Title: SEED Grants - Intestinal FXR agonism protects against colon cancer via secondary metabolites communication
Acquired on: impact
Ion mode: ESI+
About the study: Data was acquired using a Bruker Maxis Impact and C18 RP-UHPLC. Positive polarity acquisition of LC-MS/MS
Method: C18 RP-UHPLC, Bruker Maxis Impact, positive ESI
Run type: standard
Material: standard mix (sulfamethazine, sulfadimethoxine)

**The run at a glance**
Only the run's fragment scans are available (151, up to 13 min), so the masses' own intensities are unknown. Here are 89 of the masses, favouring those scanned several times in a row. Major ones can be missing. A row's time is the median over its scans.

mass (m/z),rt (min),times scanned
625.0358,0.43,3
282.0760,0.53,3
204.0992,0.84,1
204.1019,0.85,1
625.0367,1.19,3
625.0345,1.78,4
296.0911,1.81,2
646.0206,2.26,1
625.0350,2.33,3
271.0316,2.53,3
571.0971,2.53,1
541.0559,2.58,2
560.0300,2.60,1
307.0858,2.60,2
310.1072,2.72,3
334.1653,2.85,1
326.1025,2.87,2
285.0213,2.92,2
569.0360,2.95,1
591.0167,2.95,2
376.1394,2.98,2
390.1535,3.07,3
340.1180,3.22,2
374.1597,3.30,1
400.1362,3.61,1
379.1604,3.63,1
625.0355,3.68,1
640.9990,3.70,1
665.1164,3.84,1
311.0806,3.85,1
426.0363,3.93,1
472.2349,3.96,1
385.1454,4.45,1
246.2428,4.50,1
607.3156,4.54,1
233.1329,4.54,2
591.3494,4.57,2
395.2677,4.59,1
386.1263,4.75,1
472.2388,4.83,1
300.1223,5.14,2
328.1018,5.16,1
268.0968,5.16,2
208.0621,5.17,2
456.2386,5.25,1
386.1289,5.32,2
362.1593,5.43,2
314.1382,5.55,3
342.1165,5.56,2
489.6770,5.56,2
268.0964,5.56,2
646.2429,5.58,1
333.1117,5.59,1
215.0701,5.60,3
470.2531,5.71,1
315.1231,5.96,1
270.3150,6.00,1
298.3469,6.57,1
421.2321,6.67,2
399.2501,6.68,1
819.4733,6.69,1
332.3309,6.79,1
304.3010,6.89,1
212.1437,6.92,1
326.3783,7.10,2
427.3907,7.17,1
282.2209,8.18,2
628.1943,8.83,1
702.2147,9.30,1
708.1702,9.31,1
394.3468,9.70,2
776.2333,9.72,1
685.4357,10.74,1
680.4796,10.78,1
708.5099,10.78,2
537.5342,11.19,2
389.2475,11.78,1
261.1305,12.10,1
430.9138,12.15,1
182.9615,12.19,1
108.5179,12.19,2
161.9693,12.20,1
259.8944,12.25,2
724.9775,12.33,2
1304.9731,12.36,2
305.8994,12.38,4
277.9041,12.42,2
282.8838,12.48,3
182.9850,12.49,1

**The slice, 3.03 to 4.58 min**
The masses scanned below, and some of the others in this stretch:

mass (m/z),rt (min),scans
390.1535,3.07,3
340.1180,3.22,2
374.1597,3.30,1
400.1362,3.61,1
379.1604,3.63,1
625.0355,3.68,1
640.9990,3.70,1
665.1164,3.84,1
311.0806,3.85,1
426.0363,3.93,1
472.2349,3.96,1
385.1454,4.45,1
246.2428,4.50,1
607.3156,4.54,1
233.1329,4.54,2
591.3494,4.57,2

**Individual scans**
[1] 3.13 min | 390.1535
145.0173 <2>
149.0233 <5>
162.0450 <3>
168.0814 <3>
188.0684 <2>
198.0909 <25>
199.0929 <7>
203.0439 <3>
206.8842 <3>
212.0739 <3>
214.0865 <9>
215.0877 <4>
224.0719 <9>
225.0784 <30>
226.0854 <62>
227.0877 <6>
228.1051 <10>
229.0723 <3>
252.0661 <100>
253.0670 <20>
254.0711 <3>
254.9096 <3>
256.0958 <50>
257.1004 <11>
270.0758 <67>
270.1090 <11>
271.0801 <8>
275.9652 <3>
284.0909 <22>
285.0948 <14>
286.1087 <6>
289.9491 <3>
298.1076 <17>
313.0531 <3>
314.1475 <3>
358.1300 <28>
Ion C20H24NO7+, likely [M+H]+ of C20H23NO7; structure open. (p = 0.85).
Annotated peaks: 298.1076 = C17H16NO4+ (C3H8O3 lost); 284.0909 = C16H14NO4+; 270.1090 = C13H18O6+•; 270.0758 = C15H12NO4+; 256.0958 = C15H14NO3+; 226.0854 = C14H12NO2+; 225.0784 = C14H11NO2+•; 214.0865 = C13H12NO2+; 198.0909 = C13H12NO+; 149.0233 = C8H5O3+

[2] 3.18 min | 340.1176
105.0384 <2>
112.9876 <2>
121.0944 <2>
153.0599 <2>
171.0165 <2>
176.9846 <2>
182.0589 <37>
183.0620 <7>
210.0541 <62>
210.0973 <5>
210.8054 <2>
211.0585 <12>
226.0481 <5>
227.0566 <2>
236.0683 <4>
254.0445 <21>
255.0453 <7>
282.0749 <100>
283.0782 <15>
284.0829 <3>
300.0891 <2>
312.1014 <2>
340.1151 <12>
Ion formula probably C19H18NO5+. (p = 0.73).
Annotated peaks: 340.1151 = precursor; 282.0749 = C16H12NO4+ (C3H6O lost); 254.0445 = C14H8NO4+ (C5H10O lost); 210.0541 = C13H8NO2+; 182.0589 = C12H8NO+

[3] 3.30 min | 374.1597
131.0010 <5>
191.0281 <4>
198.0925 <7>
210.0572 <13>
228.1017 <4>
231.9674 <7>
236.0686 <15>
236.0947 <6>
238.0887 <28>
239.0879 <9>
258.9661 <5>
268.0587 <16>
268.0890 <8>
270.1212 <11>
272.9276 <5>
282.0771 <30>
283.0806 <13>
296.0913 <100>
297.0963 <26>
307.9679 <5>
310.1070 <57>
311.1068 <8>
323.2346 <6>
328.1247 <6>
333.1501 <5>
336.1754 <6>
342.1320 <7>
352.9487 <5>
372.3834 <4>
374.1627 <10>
Ion formula probably C20H24NO6+. This scan alone may not settle the call. (p = 0.84).
Annotated peaks: 374.1627 = precursor; 342.1320 = C19H20NO5+ (CH4O lost); 310.1070 = C18H16NO4+; 296.0913 = C17H14NO4+; 236.0686 = C12H12O5+•; 228.1017 = C14H14NO2+

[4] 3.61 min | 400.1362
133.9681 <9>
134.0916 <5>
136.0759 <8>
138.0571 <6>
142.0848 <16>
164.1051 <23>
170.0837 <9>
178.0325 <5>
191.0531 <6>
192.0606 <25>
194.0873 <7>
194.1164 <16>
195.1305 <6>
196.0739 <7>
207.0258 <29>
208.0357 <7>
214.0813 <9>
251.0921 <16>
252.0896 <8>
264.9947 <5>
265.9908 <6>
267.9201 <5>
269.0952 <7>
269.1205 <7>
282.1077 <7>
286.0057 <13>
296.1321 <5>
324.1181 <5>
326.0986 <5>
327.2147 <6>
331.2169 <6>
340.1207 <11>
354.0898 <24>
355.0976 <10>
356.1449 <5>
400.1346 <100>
Ion formula probably C19H23NNaO7+. This ion alone may not settle the call.

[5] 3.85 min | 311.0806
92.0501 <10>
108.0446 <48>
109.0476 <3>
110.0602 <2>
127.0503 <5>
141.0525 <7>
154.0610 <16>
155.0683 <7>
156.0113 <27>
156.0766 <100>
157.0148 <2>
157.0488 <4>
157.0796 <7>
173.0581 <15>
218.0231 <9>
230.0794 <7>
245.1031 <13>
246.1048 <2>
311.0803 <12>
Likely Sulfadimethoxine, COc1cc(NS(=O)(=O)c2ccc(N)cc2)nc(OC)n1 (C12H14N4O4S, [M+H]+). (p = 0.79). Class: Benzene and substituted derivatives.
Possible structures for C12H14N4O4S [M+H]+ (probability): Sulfadimethoxine, COc1cc(NS(=O)(=O)c2ccc(N)cc2)nc(OC)n1 0.79; sulphamoprine, COc1cc(OC)nc(NS(=O)(=O)c2ccc(N)cc2)n1 0.09; Sulfadoxine, COc1ncnc(NS(=O)(=O)c2ccc(N)cc2)c1OC 0.05; not listed 0.07
Annotated peaks: 311.0803 = precursor; 245.1031 = C12H13N4O2+ (H2O2S lost); 218.0231 = C6H8N3O4S+ (C6H7N lost); 173.0581 = C9H7N3O+•; 156.0766 = C6H10N3O2+; 156.0113 = C6H6NO2S+; 154.0610 = C6H8N3O2+; 127.0503 = C5H7N2O2+; 108.0446 = C6H6NO+; 92.0501 = C6H6N+

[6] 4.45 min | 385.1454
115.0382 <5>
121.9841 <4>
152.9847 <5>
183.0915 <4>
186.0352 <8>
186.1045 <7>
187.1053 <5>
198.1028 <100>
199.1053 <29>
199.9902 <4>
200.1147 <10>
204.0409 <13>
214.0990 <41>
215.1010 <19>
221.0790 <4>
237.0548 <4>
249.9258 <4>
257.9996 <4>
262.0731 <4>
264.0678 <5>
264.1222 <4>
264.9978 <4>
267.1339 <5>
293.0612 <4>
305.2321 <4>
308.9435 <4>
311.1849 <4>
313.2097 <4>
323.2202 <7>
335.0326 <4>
Ion C18H21N6O2S+, likely [M+H]+ of C18H20N6O2S; structure open. This scan alone may not settle the call. (p = 0.70).
Possible structures for C18H20N6O2S [M+H]+ (probability): Cc1cc(C)nc(Nc2ccc(S(=O)(=O)Nc3nc(C)cc(C)n3)cc2)n1 (in silico) 0.12; not listed 0.88
Annotated peaks: 267.1339 = C14H15N6+; 200.1147 = C7H14N5O2+; 198.1028 = C12H12N3+

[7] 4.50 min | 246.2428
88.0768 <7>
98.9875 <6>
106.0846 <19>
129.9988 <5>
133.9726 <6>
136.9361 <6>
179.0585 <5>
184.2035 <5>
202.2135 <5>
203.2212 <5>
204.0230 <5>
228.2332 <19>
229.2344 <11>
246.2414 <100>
Composition C14H32NO2+; not identified further. This scan alone may not settle the call.

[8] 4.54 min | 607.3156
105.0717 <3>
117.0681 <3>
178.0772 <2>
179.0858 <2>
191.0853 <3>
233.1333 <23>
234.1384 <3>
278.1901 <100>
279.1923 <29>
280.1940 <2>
Ion formula probably C33H43N4O7+. This scan alone may not settle the call. (p = 0.80).
Annotated peaks: 278.1901 = C20H24N+; 233.1333 = C18H17+

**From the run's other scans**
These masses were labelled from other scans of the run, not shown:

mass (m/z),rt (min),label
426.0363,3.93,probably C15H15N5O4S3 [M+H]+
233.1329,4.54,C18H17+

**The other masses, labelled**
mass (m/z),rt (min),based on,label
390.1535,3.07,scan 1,probably C20H23NO7 [M+H]+
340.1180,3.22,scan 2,tentatively C19H18NO5+
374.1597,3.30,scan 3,tentatively C20H24NO6+
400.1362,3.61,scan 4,tentatively C19H23NNaO7+
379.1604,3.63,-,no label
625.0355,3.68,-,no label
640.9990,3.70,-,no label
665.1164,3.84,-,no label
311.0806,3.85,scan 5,"likely Sulfadimethoxine, C12H14N4O4S [M+H]+, often an added standard"
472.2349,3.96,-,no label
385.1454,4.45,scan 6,probably C18H20N6O2S [M+H]+
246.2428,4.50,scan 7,probably C14H32NO2+
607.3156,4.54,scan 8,tentatively C33H43N4O7+
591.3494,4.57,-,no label